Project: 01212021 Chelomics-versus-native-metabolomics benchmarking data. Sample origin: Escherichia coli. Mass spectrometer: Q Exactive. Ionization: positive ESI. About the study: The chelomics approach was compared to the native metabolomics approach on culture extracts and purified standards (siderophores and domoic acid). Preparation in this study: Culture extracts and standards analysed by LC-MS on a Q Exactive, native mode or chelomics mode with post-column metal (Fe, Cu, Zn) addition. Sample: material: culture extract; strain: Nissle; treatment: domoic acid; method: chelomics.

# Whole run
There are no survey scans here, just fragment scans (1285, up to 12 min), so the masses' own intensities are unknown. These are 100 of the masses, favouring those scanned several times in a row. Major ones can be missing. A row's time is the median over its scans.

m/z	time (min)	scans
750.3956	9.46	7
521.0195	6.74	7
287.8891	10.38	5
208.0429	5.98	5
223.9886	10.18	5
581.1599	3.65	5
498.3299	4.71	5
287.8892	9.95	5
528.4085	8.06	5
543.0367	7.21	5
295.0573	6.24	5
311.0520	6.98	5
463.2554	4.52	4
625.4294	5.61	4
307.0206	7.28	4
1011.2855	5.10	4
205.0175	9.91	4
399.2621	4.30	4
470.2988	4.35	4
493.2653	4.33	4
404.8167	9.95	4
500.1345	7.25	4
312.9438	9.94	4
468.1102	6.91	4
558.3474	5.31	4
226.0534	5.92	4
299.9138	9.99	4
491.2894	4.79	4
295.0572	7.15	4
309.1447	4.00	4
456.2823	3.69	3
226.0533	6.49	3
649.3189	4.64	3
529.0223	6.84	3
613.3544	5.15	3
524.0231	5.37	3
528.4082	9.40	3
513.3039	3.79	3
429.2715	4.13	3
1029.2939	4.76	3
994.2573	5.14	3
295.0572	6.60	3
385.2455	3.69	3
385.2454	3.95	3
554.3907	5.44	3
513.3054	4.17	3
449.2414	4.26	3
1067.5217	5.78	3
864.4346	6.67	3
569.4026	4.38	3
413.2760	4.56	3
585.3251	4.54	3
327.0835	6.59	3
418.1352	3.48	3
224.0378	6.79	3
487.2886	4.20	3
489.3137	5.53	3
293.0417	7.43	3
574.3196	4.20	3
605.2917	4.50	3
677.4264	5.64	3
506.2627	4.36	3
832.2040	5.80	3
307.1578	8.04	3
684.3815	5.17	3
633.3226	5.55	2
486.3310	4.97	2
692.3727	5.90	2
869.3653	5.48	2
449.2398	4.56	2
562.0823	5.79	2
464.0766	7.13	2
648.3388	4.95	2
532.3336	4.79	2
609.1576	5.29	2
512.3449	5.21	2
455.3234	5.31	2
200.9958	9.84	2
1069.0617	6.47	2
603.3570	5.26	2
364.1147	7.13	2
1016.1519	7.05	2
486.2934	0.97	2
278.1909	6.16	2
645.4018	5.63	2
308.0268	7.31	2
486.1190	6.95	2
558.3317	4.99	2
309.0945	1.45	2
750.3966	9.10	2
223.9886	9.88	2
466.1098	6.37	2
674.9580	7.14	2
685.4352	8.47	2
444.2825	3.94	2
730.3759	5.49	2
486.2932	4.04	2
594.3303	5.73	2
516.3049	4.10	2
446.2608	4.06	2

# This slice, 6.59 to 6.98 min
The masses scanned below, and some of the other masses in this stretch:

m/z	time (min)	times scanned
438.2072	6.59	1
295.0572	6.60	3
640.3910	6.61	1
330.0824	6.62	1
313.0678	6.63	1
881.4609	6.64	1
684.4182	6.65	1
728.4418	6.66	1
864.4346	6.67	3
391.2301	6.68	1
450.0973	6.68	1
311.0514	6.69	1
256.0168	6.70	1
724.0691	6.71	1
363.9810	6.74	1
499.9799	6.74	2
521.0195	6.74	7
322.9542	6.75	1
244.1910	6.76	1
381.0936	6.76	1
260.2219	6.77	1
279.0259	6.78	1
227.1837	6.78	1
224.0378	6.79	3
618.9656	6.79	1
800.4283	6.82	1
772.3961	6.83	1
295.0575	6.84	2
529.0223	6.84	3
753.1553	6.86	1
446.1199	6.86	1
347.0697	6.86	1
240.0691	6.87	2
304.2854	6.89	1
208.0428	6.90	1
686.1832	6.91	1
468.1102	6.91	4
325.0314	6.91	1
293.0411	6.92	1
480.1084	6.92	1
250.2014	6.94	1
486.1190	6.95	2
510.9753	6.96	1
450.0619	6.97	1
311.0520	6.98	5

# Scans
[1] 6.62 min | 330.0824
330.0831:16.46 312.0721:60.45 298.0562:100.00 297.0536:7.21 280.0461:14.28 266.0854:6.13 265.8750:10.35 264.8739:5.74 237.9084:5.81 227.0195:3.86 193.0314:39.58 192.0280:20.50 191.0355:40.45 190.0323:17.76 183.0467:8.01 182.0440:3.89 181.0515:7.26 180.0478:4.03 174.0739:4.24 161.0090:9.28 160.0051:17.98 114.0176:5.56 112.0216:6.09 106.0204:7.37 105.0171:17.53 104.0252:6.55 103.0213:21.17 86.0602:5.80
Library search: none. No formula scored well. Neutral losses: H2O to 312.0721, CH4O to 298.0562. Low-mass fragments fit 86.0602 C4H8NO+.

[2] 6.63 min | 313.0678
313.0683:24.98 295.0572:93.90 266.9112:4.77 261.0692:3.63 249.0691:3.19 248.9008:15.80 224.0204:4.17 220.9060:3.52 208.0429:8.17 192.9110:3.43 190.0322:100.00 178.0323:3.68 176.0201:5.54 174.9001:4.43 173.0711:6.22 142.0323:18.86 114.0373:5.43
Likely formula C13H16N2O3S2 ([M+H]+, ion C13H17N2O3S2+). Estimated probability 0.99.
Peak formulas, by exact mass:
- 114.0373: C5H8NS+
- 142.0323: C6H8NOS+
- 173.0711: C10H9N2O+
- 176.0201: C6H10NOS2+
- 190.0322: C10H8NOS+
- 208.0429: C10H10NO2S+
- 224.0204: C10H10NOS2+ (loss of C3H7NO2)
- 295.0572: C13H15N2O2S2+ (loss of H2O)
- 313.0683: precursor
Candidates for C13H16N2O3S2 [M+H]+, with the chance of each:
- Oc1ccccc1C1=NC(C2NC(C(O)O)CS2)CS1 (in silico) 0.18
- none of these 0.82

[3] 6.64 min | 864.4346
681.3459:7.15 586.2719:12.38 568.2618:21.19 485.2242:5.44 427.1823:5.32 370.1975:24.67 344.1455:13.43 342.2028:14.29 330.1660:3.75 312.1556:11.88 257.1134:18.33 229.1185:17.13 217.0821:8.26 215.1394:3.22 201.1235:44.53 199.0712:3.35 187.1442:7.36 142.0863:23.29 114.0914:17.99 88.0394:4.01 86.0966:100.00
Likely formula C40H61N7O14 ([M+H]+, ion C40H62N7O14+). Estimated probability 0.79.
Peak formulas, by exact mass:
- 86.0966: C5H12N+
- 88.0394: C3H6NO2+
- 114.0914: C6H12NO+
- 142.0863: C7H12NO2+
- 187.1442: C9H19N2O2+
- 201.1235: C9H17N2O3+
- 217.0821: C8H13N2O5+
- 229.1185: C10H17N2O4+
- 257.1134: C11H17N2O5+
- 586.2719: C25H40N5O11+

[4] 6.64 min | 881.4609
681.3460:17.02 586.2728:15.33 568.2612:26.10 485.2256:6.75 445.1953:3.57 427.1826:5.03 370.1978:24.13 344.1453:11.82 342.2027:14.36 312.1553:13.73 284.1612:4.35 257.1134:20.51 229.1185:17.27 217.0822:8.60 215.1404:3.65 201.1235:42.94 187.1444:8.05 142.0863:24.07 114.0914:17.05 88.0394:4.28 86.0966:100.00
Appears at about the same time as scan 3, and together they fit one molecule, C40H61N7O14, as [M+H]+ there and [M+NH4]+ here. The ion is then C40H65N8O14+.
Peak formulas, by exact mass:
- 86.0966: C5H12N+
- 88.0394: C3H6NO2+
- 114.0914: C6H12NO+
- 142.0863: C7H12NO2+
- 187.1444: C9H19N2O2+
- 201.1235: C9H17N2O3+
- 217.0822: C8H13N2O5+
- 229.1185: C10H17N2O4+
- 257.1134: C11H17N2O5+
- 312.1553: C14H22N3O5+
- 586.2728: C25H40N5O11+

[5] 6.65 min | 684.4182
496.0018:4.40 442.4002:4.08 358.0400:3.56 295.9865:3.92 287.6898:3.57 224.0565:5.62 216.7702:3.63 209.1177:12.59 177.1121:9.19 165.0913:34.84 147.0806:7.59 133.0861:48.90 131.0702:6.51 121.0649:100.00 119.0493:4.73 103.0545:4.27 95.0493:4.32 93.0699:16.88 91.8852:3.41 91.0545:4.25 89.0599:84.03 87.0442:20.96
Tentatively OCCOCCOCCOCCOCCOCCOCCOCCOCCOCCOCCOCCOCCOc1ccccc1 (C32H58O14, [M+NH4]+). Estimated probability 0.60.
Peak formulas, by exact mass:
- 87.0442: C4H7O2+
- 89.0599: C4H9O2+
- 91.0545: C7H7+
- 93.0699: C7H9+
- 95.0493: C6H7O+
- 103.0545: C8H7+
- 119.0493: C8H7O+
- 121.0649: C8H9O+
- 131.0702: C6H11O3+
- 133.0861: C6H13O3+
- 147.0806: C10H11O+
- 165.0913: C10H13O2+
- 177.1121: C8H17O4+
- 209.1177: C12H17O3+
- 224.0565: C10H10NO5+
Candidates for C32H58O14 [M+NH4]+, with the chance of each:
- OCCOCCOCCOCCOCCOCCOCCOCCOCCOCCOCCOCCOCCOc1ccccc1 0.60
- none of these 0.40

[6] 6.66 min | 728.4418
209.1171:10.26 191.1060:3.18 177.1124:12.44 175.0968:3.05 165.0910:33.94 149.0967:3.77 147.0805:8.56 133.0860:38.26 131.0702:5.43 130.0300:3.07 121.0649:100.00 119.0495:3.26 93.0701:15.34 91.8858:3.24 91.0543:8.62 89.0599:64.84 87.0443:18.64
Tentatively OCCOCCOCCOCCOCCOCCOCCOCCOCCOCCOCCOCCOCCOCCOc1ccccc1 (C34H62O15, [M+NH4]+). Estimated probability 0.64.
Peak formulas, by exact mass:
- 87.0443: C4H7O2+
- 89.0599: C4H9O2+
- 91.0543: C7H7+
- 93.0701: C7H9+
- 121.0649: C8H9O+
- 131.0702: C6H11O3+
- 133.0860: C6H13O3+
- 147.0805: C10H11O+
- 165.0910: C10H13O2+
- 177.1124: C8H17O4+
- 209.1171: C12H17O3+
Candidates for C34H62O15 [M+NH4]+, with the chance of each:
- OCCOCCOCCOCCOCCOCCOCCOCCOCCOCCOCCOCCOCCOCCOc1ccccc1 0.64
- none of these 0.36

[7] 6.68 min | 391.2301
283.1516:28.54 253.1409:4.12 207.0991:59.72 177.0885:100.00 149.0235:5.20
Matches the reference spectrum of Hexa(methoxymethyl)melamine. Formula C15H30N6O6, ion [M+H]+, structure N(COC)(COC)c1nc(N(COC)COC)nc(N(COC)COC)n1. Isomers are not excluded.
Peak formulas, by exact mass:
- 177.0885: C7H9N6+
- 207.0991: C8H11N6O+
- 253.1409: C9H21N2O6+
- 283.1516: C13H21N3O4+•

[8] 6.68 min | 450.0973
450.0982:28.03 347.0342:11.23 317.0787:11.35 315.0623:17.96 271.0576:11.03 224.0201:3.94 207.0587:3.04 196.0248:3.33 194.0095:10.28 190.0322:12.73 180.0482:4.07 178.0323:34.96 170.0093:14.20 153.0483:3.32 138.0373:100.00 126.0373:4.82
Ion formula C20H24N3O3S3+; adduct and structure open. This ion alone may not settle the call. Estimated probability 0.93.
Peak formulas, by exact mass:
- 126.0373: C6H8NS+
- 138.0373: C7H8NS+
- 170.0093: C7H8NS2+
- 178.0323: C9H8NOS+
- 180.0482: C9H10NOS+
- 190.0322: C10H8NOS+
- 194.0095: C9H8NS2+
- 315.0623: C16H15N2OS2+
- 317.0787: C16H17N2OS2+
- 347.0342: C16H15N2OS3+
- 450.0982: precursor

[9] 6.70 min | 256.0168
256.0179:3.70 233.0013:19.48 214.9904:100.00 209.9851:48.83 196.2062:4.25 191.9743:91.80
Reads as inorganic or metal-containing ion. Estimated probability 0.80.

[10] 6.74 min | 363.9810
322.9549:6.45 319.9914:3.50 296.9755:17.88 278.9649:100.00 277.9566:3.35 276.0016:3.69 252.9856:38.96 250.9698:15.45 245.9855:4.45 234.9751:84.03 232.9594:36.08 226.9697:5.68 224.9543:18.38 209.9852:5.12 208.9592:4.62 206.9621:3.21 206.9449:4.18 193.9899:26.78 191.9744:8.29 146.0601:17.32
Reads as inorganic or metal-containing ion. Estimated probability 0.80.

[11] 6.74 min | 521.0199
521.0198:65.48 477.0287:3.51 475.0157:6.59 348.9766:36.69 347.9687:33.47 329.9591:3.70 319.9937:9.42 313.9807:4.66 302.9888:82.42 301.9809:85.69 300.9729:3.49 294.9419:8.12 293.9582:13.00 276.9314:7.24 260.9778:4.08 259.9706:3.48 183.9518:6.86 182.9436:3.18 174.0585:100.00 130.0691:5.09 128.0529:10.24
Reads as inorganic or metal-containing ion. This scan alone may not settle the call. Estimated probability 0.66.

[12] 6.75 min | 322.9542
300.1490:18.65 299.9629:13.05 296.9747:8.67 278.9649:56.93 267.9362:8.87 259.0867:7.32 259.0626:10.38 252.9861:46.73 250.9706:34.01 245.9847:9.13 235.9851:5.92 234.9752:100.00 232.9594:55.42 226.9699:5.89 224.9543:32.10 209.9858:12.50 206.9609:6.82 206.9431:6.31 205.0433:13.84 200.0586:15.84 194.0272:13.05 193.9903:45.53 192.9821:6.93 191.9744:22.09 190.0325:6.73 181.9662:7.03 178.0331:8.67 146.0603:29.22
Reads as inorganic or metal-containing ion. Estimated probability 0.80.

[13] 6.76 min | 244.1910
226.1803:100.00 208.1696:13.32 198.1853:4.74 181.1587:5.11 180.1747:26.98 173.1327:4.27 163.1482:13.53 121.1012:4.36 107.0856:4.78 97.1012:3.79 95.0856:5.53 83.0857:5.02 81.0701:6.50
Likely formula C13H25NO3 ([M+H]+, ion C13H26NO3+). Estimated probability 0.99.
Peak formulas, by exact mass:
- 81.0701: C6H9+
- 83.0857: C6H11+
- 95.0856: C7H11+
- 107.0856: C8H11+
- 121.1012: C9H13+
- 163.1482: C12H19+
- 173.1327: C13H17+
- 180.1747: C12H22N+ (loss of CH2O2 + H2O)
- 181.1587: C12H21O+ (loss of CH5NO2)
- 198.1853: C12H24NO+ (loss of CH2O2)
- 208.1696: C13H22NO+ (loss of 2 H2O)
- 226.1803: C13H24NO2+ (loss of H2O)
Candidates for C13H25NO3 [M+H]+, with the chance of each:
- 13-amino-13-oxotridecanoic acid, NC(=O)CCCCCCCCCCCC(=O)O (in silico) 0.21
- none of these 0.79

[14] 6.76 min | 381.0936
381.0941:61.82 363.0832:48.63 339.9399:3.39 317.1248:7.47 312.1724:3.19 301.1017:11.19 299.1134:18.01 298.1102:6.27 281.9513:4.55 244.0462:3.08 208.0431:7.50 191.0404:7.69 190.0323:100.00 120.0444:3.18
Ion formula probably C17H21N2O4S2+. Estimated probability 0.60.
Peak formulas, by exact mass:
- 190.0323: C10H8NOS+
- 208.0431: C10H10NO2S+
- 301.1017: C16H17N2O2S+ (loss of CH4O2S)
- 363.0832: C17H19N2O3S2+ (loss of H2O)
- 381.0941: precursor

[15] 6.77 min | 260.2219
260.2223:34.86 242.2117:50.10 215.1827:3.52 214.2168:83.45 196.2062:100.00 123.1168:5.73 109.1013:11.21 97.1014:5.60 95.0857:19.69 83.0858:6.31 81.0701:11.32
Likely formula C14H29NO3 ([M+H]+, ion C14H30NO3+). Estimated probability 0.99. Likely class: Carboxylic acids and derivatives.
Peak formulas, by exact mass:
- 81.0701: C6H9+
- 83.0858: C6H11+
- 95.0857: C7H11+
- 97.1014: C7H13+
- 109.1013: C8H13+
- 123.1168: C9H15+
- 196.2062: C13H26N+ (loss of CH2O2 + H2O)
- 214.2168: C13H28NO+ (loss of CH2O2)
- 242.2117: C14H28NO2+ (loss of H2O)
- 260.2223: precursor
Candidates for C14H29NO3 [M+H]+, with the chance of each:
- NC(CCCCCCCCCCCCO)C(=O)O (in silico) 0.09
- CCCCCCCCCCCC(O)C(N)C(=O)O (in silico) 0.08
- none of these 0.83

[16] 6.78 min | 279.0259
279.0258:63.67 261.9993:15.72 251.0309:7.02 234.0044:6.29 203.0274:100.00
Likely formula C12H10N2O2S2 ([M+H]+, ion C12H11N2O2S2+). Estimated probability 0.97.
Peak formulas, by exact mass:
- 203.0274: C10H7N2OS+ (loss of C2H4OS)
- 234.0044: C11H8NOS2+ (loss of CH3NO)
- 251.0309: C11H11N2OS2+ (loss of CO)
- 261.9993: C12H8NO2S2+ (loss of NH3)
- 279.0258: precursor
Candidates for C12H10N2O2S2 [M+H]+, with the chance of each:
- Oc1ccccc1-c1nc(C2=NC(O)CS2)cs1 (in silico) 0.15
- none of these 0.85

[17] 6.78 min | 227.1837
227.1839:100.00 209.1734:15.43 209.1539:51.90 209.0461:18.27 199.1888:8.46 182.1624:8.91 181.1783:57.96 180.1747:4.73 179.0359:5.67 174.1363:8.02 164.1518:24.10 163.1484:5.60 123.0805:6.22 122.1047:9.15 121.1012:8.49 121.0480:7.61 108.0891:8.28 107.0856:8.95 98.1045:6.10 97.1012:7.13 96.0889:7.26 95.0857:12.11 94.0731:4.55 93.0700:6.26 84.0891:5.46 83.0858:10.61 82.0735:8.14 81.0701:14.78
Ion formula C13H24NO2+; adduct and structure open. What was isolated is the M+1 isotope of that ion.

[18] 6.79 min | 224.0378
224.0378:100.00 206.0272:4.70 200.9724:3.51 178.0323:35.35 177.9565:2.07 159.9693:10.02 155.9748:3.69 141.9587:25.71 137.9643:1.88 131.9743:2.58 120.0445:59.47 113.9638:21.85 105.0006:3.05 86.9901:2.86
[M+H]+ of C10H9NO3S: Dihydroaeruginoic acid, O=C(O)C1CSC(c2ccccc2O)=N1. Estimated probability 0.92.
Peak formulas, by exact mass:
- 86.9901: C3H3OS+
- 105.0006: C3H5O2S+
- 113.9638: C3NO2S+
- 120.0445: C7H6NO+
- 131.9743: C3H2NO3S+ (loss of C7H8)
- 141.9587: C4NO3S+ (loss of C6H10)
- 178.0323: C9H8NOS+ (loss of CH2O2)
- 206.0272: C10H8NO2S+ (loss of H2O)
- 224.0378: precursor
Candidates for C10H9NO3S [M+H]+, with the chance of each:
- Dihydroaeruginoic acid, O=C(O)C1CSC(c2ccccc2O)=N1 0.92
- none of these 0.08

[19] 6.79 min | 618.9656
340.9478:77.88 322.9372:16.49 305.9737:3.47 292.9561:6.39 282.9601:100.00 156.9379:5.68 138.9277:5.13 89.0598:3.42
Reads as inorganic or metal-containing ion. Estimated probability 0.80.

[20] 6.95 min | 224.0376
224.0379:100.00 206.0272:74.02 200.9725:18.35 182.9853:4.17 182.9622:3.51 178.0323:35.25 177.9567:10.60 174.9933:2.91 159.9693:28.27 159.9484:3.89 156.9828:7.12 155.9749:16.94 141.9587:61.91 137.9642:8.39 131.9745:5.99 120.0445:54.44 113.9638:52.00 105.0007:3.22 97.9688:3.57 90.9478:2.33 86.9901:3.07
Tentatively Dihydroaeruginoic acid, O=C(O)C1CSC(c2ccccc2O)=N1 (C10H9NO3S, [M+H]+). Estimated probability 0.65.
Peak formulas, by exact mass:
- 86.9901: C3H3OS+
- 97.9688: C3NOS+
- 105.0007: C3H5O2S+
- 113.9638: C3NO2S+
- 120.0445: C7H6NO+
- 131.9745: C3H2NO3S+ (loss of C7H8)
- 141.9587: C4NO3S+ (loss of C6H10)
- 178.0323: C9H8NOS+ (loss of CH2O2)
- 206.0272: C10H8NO2S+ (loss of H2O)
- 224.0379: precursor
Candidates for C10H9NO3S [M+H]+, with the chance of each:
- Dihydroaeruginoic acid, O=C(O)C1CSC(c2ccccc2O)=N1 0.65
- none of these 0.35

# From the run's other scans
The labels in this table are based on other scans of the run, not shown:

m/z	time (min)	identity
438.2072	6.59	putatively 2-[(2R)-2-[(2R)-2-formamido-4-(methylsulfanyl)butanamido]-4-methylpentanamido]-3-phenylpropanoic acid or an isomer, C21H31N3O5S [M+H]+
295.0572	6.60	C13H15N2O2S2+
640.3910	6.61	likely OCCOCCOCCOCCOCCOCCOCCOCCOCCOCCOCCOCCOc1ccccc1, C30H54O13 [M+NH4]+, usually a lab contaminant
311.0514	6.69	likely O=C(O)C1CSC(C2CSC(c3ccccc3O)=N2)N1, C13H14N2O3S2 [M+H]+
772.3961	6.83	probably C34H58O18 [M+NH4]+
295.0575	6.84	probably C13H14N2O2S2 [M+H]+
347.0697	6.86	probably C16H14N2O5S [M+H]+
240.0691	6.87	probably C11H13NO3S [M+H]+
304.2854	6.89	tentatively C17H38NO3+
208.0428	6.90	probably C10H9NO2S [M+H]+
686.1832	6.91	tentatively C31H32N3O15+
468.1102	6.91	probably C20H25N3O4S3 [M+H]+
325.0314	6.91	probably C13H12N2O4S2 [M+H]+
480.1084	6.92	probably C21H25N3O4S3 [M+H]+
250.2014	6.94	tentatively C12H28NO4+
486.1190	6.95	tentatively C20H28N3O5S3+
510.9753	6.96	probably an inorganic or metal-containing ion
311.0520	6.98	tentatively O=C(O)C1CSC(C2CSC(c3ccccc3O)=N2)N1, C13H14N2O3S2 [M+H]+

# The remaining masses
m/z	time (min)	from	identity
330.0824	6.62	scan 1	not assigned
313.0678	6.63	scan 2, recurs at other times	probably C13H16N2O3S2 [M+H]+ (perhaps background, or a peak's tail)
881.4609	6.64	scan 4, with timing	probably [M+NH4]+ of the molecule that gives 864.4346 (C40H61N7O14)
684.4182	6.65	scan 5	tentatively OCCOCCOCCOCCOCCOCCOCCOCCOCCOCCOCCOCCOCCOc1ccccc1, C32H58O14 [M+NH4]+, usually a lab contaminant
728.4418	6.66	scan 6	tentatively OCCOCCOCCOCCOCCOCCOCCOCCOCCOCCOCCOCCOCCOCCOc1ccccc1, C34H62O15 [M+NH4]+, usually a lab contaminant
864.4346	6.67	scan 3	probably C40H61N7O14 [M+H]+
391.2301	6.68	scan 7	putatively Hexa(methoxymethyl)melamine, C15H30N6O6 [M+H]+, usually a lab contaminant
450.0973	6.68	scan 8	probably C20H24N3O3S3+
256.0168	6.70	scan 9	probably an inorganic or metal-containing ion
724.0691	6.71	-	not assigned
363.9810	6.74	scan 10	probably an inorganic or metal-containing ion
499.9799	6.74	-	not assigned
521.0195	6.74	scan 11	probably an inorganic or metal-containing ion
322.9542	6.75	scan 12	probably an inorganic or metal-containing ion
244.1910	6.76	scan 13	probably C13H25NO3 [M+H]+
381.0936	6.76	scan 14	tentatively C17H21N2O4S2+
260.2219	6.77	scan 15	probably C14H29NO3 [M+H]+
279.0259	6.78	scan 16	probably C12H10N2O2S2 [M+H]+
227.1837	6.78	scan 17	perhaps an isotope peak of C13H24NO2+
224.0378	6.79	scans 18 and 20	Dihydroaeruginoic acid, C10H9NO3S [M+H]+
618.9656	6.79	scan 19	probably an inorganic or metal-containing ion
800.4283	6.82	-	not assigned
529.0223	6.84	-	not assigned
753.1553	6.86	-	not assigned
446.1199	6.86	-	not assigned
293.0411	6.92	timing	probably [M+H-H2O]+ of the molecule that gives 311.0520 (tentatively O=C(O)C1CSC(C2CSC(c3ccccc3O)=N2)N1)
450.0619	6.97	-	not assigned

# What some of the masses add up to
- At 6.67 min, 2 masses probably come from one molecule, C40H61N7O14: 864.4346 [M+H]+ and 881.4609 [M+NH4]+.
- At 6.98 min, 2 masses probably come from one molecule, tentatively O=C(O)C1CSC(C2CSC(c3ccccc3O)=N2)N1 (C13H14N2O3S2): 311.0520 [M+H]+ and 293.0411 [M+H-H2O]+.